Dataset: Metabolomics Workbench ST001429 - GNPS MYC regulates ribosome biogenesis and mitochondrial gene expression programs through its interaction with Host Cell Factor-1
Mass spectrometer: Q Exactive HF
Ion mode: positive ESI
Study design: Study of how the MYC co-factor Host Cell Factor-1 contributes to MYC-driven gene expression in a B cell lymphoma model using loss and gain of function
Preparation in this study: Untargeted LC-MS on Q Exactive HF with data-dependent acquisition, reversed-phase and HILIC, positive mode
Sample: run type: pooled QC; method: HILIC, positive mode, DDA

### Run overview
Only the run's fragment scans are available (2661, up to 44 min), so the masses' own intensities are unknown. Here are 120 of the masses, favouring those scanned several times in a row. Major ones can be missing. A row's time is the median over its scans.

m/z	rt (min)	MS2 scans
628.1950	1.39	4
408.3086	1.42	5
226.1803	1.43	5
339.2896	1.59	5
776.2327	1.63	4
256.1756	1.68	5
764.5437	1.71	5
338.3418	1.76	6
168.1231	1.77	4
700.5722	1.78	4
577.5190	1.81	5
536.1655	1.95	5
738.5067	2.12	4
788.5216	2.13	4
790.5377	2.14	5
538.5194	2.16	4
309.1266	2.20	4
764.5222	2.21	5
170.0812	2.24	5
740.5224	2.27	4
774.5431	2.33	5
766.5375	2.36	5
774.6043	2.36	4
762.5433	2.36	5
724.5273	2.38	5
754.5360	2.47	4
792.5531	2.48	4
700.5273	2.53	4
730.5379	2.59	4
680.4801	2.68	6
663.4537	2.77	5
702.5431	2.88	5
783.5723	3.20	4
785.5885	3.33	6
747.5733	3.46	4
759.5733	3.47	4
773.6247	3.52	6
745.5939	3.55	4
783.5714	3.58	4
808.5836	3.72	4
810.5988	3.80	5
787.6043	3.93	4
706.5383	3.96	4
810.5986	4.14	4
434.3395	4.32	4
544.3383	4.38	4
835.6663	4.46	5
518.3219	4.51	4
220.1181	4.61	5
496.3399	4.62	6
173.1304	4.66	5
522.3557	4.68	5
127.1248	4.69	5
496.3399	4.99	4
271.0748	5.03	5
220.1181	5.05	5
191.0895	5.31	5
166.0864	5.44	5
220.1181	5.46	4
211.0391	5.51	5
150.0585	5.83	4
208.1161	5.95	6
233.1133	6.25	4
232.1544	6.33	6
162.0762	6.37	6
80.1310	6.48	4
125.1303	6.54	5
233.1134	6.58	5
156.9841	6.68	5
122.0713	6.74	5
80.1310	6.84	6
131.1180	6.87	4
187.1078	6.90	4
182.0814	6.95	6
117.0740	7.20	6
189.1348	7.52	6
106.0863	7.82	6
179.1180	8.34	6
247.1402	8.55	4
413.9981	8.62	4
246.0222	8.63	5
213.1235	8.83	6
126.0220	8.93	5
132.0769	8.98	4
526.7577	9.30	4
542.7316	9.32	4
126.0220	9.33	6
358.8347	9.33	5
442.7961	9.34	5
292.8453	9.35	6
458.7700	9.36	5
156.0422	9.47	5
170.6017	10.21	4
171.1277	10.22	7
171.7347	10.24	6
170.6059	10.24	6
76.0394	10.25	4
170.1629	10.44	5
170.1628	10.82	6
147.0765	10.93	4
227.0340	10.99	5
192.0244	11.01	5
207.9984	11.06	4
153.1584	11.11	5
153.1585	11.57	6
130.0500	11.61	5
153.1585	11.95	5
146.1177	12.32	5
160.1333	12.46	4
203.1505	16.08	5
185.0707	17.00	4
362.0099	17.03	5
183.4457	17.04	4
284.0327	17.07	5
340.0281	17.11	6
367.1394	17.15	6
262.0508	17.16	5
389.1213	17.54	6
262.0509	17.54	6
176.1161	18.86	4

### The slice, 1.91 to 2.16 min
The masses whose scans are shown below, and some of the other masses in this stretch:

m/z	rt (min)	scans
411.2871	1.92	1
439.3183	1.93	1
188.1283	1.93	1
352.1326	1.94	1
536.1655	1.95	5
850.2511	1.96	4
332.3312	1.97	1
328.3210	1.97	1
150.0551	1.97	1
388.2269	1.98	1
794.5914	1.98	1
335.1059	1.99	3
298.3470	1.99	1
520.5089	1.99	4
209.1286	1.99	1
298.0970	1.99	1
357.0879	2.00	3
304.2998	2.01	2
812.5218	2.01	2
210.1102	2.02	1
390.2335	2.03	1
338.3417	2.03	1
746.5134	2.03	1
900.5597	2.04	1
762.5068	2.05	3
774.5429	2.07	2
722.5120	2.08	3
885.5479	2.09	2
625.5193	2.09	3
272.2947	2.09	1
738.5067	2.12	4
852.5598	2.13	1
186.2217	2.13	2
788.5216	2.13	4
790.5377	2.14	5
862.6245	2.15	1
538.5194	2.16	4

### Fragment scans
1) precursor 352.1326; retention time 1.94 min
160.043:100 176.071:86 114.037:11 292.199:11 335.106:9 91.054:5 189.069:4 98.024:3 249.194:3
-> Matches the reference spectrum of Penicillin G. Formula C16H18N2O4S, ion [M+NH4]+, structure C1(C(=O)O)N2C(=O)C(NC(=O)Cc3ccccc3)C2SC1(C)C. Belongs to Carboxylic acids and derivatives.
Fragment ions: 91.054 C7H7+ benzyl/tropylium | 98.024 C4H4NO2+ | 114.037 C5H8NS+ | 160.043 C6H10NO2S+ | 176.071 C10H10NO2+

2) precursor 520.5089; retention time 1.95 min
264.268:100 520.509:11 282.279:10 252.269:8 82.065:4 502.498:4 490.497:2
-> Ion formula C34H66NO2+; adduct and structure open. Class: Sphingolipids.
Fragment ions: 252.269 C17H34N+ | 264.268 C18H34N+ | 282.279 C18H36NO+ | 520.509 C34H66NO2+ (precursor)

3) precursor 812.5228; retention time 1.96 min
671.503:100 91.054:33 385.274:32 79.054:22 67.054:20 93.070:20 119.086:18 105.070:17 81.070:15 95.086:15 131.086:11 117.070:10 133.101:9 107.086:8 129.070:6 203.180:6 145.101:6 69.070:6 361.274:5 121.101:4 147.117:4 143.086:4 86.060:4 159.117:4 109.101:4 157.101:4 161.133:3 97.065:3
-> PE 42:10, C47H74NO8P, [M+H]+; phosphatidylethanolamine by its class-specific fragments. Only the total of carbons and double bonds is known.
Fragment ions: 67.054 C5H7+ | 69.070 C5H9+ | 79.054 C6H7+ | 81.070 C6H9+ | 86.060 C4H8NO+ | 91.054 C7H7+ | 93.070 C7H9+ | 95.086 C7H11+ | 105.070 C8H9+ | 107.086 C8H11+ | 117.070 C9H9+ | 119.086 C9H11+ | 121.101 C9H13+ | 129.070 C10H9+ | 131.086 C10H11+ | 133.101 C10H13+ | 143.086 C11H11+ | 145.101 C11H13+ | 147.117 C11H15+ | 203.180 C15H23+ | 361.274 C23H37O3+ | 385.274 C25H37O3+ | 671.503 C45H67O4+

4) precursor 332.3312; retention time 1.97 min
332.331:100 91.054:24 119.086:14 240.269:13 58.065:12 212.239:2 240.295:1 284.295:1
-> Ion formula probably C23H42N+.
Fragment ions: 58.065 C3H8N+ | 91.054 C7H7+ | 119.086 C9H11+ | 240.269 C16H34N+ | 332.331 C23H42N+ (precursor)

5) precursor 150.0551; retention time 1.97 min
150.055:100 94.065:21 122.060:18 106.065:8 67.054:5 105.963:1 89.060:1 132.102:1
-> Ion formula C8H8NO2+; adduct and structure open. Class: Pyridines and derivatives.
Fragment ions: 67.054 C5H7+ | 94.065 C6H8N+ | 106.065 C7H8N+ | 122.060 C7H8NO+ | 150.055 C8H8NO2+ (precursor)

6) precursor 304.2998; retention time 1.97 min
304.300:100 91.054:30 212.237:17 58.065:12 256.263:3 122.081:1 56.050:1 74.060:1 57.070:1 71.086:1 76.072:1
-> [M]+ of C21H38N: Benzododecinium, CCCCCCCCCCCC[N+](C)(C)Cc1ccccc1, or an isomer much like it. Class: Benzene and substituted derivatives.
Fragment ions: 58.065 C3H8N+ | 91.054 C7H7+ | 212.237 C14H30N+ | 304.300 C21H38N+ (precursor)

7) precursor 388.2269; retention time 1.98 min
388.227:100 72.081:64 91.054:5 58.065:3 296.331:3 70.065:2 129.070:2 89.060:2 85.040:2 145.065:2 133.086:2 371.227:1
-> 4-Hydroxytamoxifen, C26H29NO2, [M+H]+, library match (level 2). SMILES CCC(=C(c1ccc(O)cc1)c1ccc(OCCN(C)C)cc1)c1ccccc1 Alternative with the same formula: Droloxifene (CCC(=C(c1ccc(OCCN(C)C)cc1)c1cccc(O)c1)c1ccccc1). Class: Phenylpropanoids and polyketides > Stilbenes.
Fragment ions: 58.065 C3H8N+ | 70.065 C4H8N+ | 72.081 C4H10N+ | 91.054 C7H7+ | 129.070 C10H9+ | 145.065 C10H9O+ | 388.227 C26H30NO2+ (precursor)

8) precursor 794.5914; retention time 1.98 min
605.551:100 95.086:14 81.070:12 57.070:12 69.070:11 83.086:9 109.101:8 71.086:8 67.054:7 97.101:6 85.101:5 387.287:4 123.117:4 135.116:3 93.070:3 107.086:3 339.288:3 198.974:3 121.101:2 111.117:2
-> [M+NH4]+ of PG 36:1, C42H81O10P (rule-based lipid annotation). Sum composition; the individual chains are not resolved.
Fragment ions: 57.070 C4H9+ | 67.054 C5H7+ | 69.070 C5H9+ | 71.086 C5H11+ | 81.070 C6H9+ | 83.086 C6H11+ | 85.101 C6H13+ | 95.086 C7H11+ | 97.101 C7H13+ | 109.101 C8H13+ | 123.117 C9H15+ | 605.551 C39H73O4+

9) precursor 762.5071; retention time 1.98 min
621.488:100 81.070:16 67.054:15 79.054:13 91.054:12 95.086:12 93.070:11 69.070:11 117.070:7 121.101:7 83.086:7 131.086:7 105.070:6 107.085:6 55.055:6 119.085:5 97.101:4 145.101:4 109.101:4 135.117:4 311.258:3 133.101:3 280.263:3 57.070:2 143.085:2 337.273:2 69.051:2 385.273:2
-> PE 38:7, C43H72NO8P, [M+H]+; phosphatidylethanolamine by its class-specific fragments. Only the total of carbons and double bonds is known.
Fragment ions: 55.055 C4H7+ | 67.054 C5H7+ | 69.070 C5H9+ | 79.054 C6H7+ | 81.070 C6H9+ | 83.086 C6H11+ | 91.054 C7H7+ | 93.070 C7H9+ | 95.086 C7H11+ | 97.101 C7H13+ | 105.070 C8H9+ | 107.085 C8H11+ | 109.101 C8H13+ | 117.070 C9H9+ | 119.085 C9H11+ | 121.101 C9H13+ | 131.086 C10H11+ | 135.117 C10H15+ | 145.101 C11H13+ | 621.488 C41H65O4+

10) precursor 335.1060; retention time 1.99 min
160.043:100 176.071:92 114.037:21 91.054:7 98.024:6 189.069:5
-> Comes out with scan 1, and the two masses fit one molecule, C16H18N2O4S, as [M+NH4]+ there and [M+H]+ here. Penicillin G, C16H18N2O4S, [M+H]+, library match (level 2). SMILES OC(=O)C1N2C(=O)C(NC(=O)Cc3ccccc3)C2SC1(C)C. Class: Organic acids and derivatives > Carboxylic acids and derivatives.
Fragment ions: 91.054 C7H7+ benzyl/tropylium | 98.024 C4H4NO2+ | 114.037 C5H8NS+ | 160.043 C6H10NO2S+ | 176.071 C10H10NO2+

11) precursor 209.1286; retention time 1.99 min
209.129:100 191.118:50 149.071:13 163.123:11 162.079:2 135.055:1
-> Ion formula C11H17N2O2+; adduct and structure open.
Fragment ions: 149.071 C8H9N2O+ | 163.123 C10H15N2+ | 191.118 C11H15N2O+ | 209.129 C11H17N2O2+ (precursor)

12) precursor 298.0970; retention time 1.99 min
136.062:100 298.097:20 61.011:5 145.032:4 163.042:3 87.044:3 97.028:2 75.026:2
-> [M+H]+ of 5'-methylthioadenosine (C11H15N5O3S); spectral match. CSCC1OC(n2cnc3c(N)ncnc32)C(O)C1O Stereochemistry is not determined.
Fragment ions: 61.011 C2H5S+ | 75.026 C3H7S+ | 97.028 C5H5O2+ | 136.062 C5H6N5+ protonated adenine | 145.032 C6H9O2S+ | 163.042 C6H11O3S+ from *C1OC(CSC)C(O)C1O | 298.097 C11H16N5O3S+ (precursor)

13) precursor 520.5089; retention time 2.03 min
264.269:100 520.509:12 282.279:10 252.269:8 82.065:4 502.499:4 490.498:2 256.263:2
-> Ion formula C34H66NO2+; adduct and structure open. Class: Sphingolipids.
Fragment ions: 252.269 C17H34N+ | 264.269 C18H34N+ | 282.279 C18H36NO+ | 520.509 C34H66NO2+ (precursor)

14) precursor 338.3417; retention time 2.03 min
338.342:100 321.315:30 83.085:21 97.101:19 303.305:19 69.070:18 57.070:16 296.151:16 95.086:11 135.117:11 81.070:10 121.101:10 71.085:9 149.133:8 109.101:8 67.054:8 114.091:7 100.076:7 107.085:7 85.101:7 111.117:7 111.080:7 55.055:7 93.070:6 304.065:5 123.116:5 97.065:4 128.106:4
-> [M+H]+ of FA 22:1 amide, C22H43NO.
Fragment ions: 55.055 C4H7+ | 57.070 C4H9+ | 67.054 C5H7+ | 69.070 C5H9+ | 71.085 C5H11+ | 81.070 C6H9+ | 83.085 C6H11+ | 85.101 C6H13+ | 93.070 C7H9+ | 95.086 C7H11+ | 97.065 C6H9O+ | 97.101 C7H13+ | 100.076 C5H10NO+ | 107.085 C8H11+ | 109.101 C8H13+ | 111.080 C7H11O+ | 111.117 C8H15+ | 114.091 C6H12NO+ | 121.101 C9H13+ | 123.116 C9H15+ | 128.106 C7H14NO+ | 135.117 C10H15+ | 149.133 C11H17+ | 303.305 C22H39+ | 321.315 C22H41O+ | 338.342 C22H44NO+ (precursor)

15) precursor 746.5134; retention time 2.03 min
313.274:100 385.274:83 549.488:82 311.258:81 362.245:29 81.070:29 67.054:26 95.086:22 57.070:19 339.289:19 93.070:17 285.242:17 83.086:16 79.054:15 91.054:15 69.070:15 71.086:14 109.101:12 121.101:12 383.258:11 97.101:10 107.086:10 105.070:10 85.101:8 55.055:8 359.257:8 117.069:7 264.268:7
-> Ion formula probably C43H73NO7P+. Another ion of the same compound would help confirm this.
Fragment ions: 55.055 C4H7+ | 57.070 C4H9+ | 67.054 C5H7+ | 69.070 C5H9+ | 71.086 C5H11+ | 79.054 C6H7+ | 81.070 C6H9+ | 83.086 C6H11+ | 85.101 C6H13+ | 91.054 C7H7+ | 93.070 C7H9+ | 95.086 C7H11+ | 97.101 C7H13+ | 105.070 C8H9+ | 107.086 C8H11+ | 109.101 C8H13+ | 117.069 C9H9+ | 121.101 C9H13+ | 264.268 C18H34N+ | 285.242 C17H33O3+ | 311.258 C19H35O3+ | 313.274 C19H37O3+ | 339.289 C21H39O3+ | 362.245 C18H37NO4P+ | 383.258 C25H35O3+ | 385.274 C25H37O3+ | 549.488 C35H65O4+

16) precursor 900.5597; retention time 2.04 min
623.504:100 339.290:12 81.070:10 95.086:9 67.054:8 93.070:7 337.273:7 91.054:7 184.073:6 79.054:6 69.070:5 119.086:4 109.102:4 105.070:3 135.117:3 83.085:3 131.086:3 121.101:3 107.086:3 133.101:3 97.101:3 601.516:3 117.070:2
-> Fragments are those of a phosphatidylinositol. Mass fits PI 38:6, C47H79O13P, as [M+NH4]+. Sum composition; the individual chains are not resolved.
Fragment ions: 67.054 C5H7+ | 69.070 C5H9+ | 79.054 C6H7+ | 81.070 C6H9+ | 91.054 C7H7+ | 93.070 C7H9+ | 95.086 C7H11+ | 119.086 C9H11+ | 337.273 C21H37O3+ | 339.290 C21H39O3+ | 623.504 C41H67O4+

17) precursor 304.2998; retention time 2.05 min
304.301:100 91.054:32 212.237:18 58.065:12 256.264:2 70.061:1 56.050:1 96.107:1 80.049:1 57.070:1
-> Ion formula C21H38N+; adduct and structure open. Class: Benzene and substituted derivatives.
Fragment ions: 58.065 C3H8N+ | 91.054 C7H7+ | 212.237 C14H30N+ | 304.301 C21H38N+ (precursor)

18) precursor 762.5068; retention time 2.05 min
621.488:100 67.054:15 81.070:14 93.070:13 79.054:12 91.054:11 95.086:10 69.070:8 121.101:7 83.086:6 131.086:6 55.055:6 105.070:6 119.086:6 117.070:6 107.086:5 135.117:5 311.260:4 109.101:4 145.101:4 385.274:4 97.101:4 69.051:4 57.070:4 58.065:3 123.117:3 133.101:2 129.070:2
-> [M+H]+ of PE 38:7, C43H72NO8P (rule-based lipid annotation). Sum composition; the individual chains are not resolved.
Fragment ions: 55.055 C4H7+ | 67.054 C5H7+ | 69.070 C5H9+ | 79.054 C6H7+ | 81.070 C6H9+ | 83.086 C6H11+ | 91.054 C7H7+ | 93.070 C7H9+ | 95.086 C7H11+ | 105.070 C8H9+ | 107.086 C8H11+ | 109.101 C8H13+ | 117.070 C9H9+ | 119.086 C9H11+ | 121.101 C9H13+ | 131.086 C10H11+ | 135.117 C10H15+ | 145.101 C11H13+ | 385.274 C25H37O3+ | 621.488 C41H65O4+

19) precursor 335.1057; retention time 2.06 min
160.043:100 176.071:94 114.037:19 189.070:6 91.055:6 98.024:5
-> Comes out with scan 1, and the two masses fit one molecule, C16H18N2O4S, as [M+NH4]+ there and [M+H]+ here. [M+H]+, C16H18N2O4S, CC1(C)SC2C(NC(=O)Cc3ccccc3)C(=O)N2C1C(=O)O, Penicillin G [level 2]. Class: Organic acids and derivatives > Carboxylic acids and derivatives.
Fragment ions: 91.055 C7H7+ benzyl/tropylium | 98.024 C4H4NO2+ | 114.037 C5H8NS+ | 160.043 C6H10NO2S+ | 176.071 C10H10NO2+

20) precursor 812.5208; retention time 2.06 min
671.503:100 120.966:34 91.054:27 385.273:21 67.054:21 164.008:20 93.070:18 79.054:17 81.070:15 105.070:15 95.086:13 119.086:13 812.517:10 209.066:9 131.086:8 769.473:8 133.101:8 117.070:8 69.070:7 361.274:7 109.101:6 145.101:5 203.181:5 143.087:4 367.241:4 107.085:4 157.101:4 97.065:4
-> [M+Na]+ of PE 40:7, C45H76NO8P. Another ion of the same compound would help confirm this.
Fragment ions: 67.054 C5H7+ | 69.070 C5H9+ | 79.054 C6H7+ | 81.070 C6H9+ | 91.054 C7H7+ | 93.070 C7H9+ | 95.086 C7H11+ | 105.070 C8H9+ | 107.085 C8H11+ | 109.101 C8H13+ | 117.070 C9H9+ | 119.086 C9H11+ | 131.086 C10H11+ | 133.101 C10H13+ | 143.087 C11H11+ | 145.101 C11H13+ | 157.101 C12H13+ | 164.008 C2H8NNaO4P+ | 361.274 C23H37O3+ | 367.241 C28H31+ | 385.273 C25H37O3+ | 812.517 C45H76NNaO8P+ (precursor)

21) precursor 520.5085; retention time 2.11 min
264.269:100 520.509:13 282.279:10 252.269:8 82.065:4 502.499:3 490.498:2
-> Ion formula C34H66NO2+; adduct and structure open.
Fragment ions: 252.269 C17H34N+ | 264.269 C18H34N+ | 282.279 C18H36NO+ | 520.509 C34H66NO2+ (precursor)

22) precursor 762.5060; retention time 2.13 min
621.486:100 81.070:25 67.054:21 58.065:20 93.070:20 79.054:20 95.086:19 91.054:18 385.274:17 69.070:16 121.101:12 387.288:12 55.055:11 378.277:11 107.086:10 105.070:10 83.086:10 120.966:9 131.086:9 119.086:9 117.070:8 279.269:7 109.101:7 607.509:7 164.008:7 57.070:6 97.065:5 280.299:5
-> Likely the lipid PE 36:4 (C41H74NO8P, [M+Na]+). Another ion of the same compound would help confirm this.
Fragment ions: 55.055 C4H7+ | 57.070 C4H9+ | 58.065 C3H8N+ | 67.054 C5H7+ | 69.070 C5H9+ | 79.054 C6H7+ | 81.070 C6H9+ | 83.086 C6H11+ | 91.054 C7H7+ | 93.070 C7H9+ | 95.086 C7H11+ | 97.065 C6H9O+ | 105.070 C8H9+ | 107.086 C8H11+ | 109.101 C8H13+ | 117.070 C9H9+ | 119.086 C9H11+ | 121.101 C9H13+ | 131.086 C10H11+ | 164.008 C2H8NNaO4P+ | 279.269 C19H35O+ | 280.299 C19H38N+ | 385.274 C25H37O3+ | 387.288 C23H40NaO3+

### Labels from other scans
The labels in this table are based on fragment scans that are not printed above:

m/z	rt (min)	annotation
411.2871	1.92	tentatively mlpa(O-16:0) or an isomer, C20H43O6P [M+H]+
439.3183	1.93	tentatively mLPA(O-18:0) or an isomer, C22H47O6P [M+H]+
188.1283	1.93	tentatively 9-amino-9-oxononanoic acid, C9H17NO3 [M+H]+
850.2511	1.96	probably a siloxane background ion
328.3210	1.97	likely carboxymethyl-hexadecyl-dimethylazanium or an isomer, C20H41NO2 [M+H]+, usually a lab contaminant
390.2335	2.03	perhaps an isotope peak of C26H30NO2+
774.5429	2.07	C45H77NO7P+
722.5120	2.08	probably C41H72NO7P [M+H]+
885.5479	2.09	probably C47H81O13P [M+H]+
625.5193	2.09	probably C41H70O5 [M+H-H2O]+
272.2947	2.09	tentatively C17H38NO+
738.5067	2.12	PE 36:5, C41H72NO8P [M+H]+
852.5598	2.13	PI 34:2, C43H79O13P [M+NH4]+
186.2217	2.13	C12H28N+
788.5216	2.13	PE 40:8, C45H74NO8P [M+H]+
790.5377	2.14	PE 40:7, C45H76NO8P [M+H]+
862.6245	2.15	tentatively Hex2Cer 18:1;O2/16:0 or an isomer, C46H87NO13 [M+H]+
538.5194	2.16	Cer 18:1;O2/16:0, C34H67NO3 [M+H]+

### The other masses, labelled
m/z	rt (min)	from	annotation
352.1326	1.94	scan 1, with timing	probably [M+NH4]+ of the molecule that gives 335.1059 (putatively Penicillin G)
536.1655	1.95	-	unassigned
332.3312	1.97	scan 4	tentatively C23H42N+
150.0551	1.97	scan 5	C8H8NO2+
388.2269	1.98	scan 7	putatively 4-Hydroxytamoxifen or an isomer, C26H29NO2 [M+H]+
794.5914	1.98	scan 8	PG 36:1 or its isomer BMP, C42H81O10P [M+NH4]+
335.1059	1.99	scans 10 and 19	putatively Penicillin G, C16H18N2O4S [M+H]+
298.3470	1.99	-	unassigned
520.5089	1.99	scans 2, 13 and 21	C34H66NO2+
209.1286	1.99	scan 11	C11H17N2O2+
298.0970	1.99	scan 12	putatively 5'-methylthioadenosine, C11H15N5O3S [M+H]+
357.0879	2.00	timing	probably [M+Na]+ of the molecule that gives 335.1059 (putatively Penicillin G)
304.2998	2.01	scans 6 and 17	Benzododecinium or an isomer, C21H38N [M]+, usually a lab contaminant
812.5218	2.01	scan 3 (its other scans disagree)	PE 42:10, C47H74NO8P [M+H]+
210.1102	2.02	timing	probably [M+Na]+ of the molecule that gives 188.1283 (tentatively 9-amino-9-oxononanoic acid)
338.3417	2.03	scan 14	FA 22:1 amide, C22H43NO [M+H]+, usually a lab contaminant
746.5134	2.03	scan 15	tentatively C43H73NO7P+
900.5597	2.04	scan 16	PI 38:6, C47H79O13P [M+NH4]+
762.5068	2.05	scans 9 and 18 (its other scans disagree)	PE 38:7, C43H72NO8P [M+H]+

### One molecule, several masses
- At 1.93 min, 2 masses probably come from one molecule, tentatively 9-amino-9-oxononanoic acid (C9H17NO3): 188.1283 [M+H]+ and 210.1102 [M+Na]+.
- At 1.99 min, 3 masses probably come from one molecule, putatively Penicillin G (C16H18N2O4S): 335.1059 [M+H]+, 357.0879 [M+Na]+ and 352.1326 [M+NH4]+.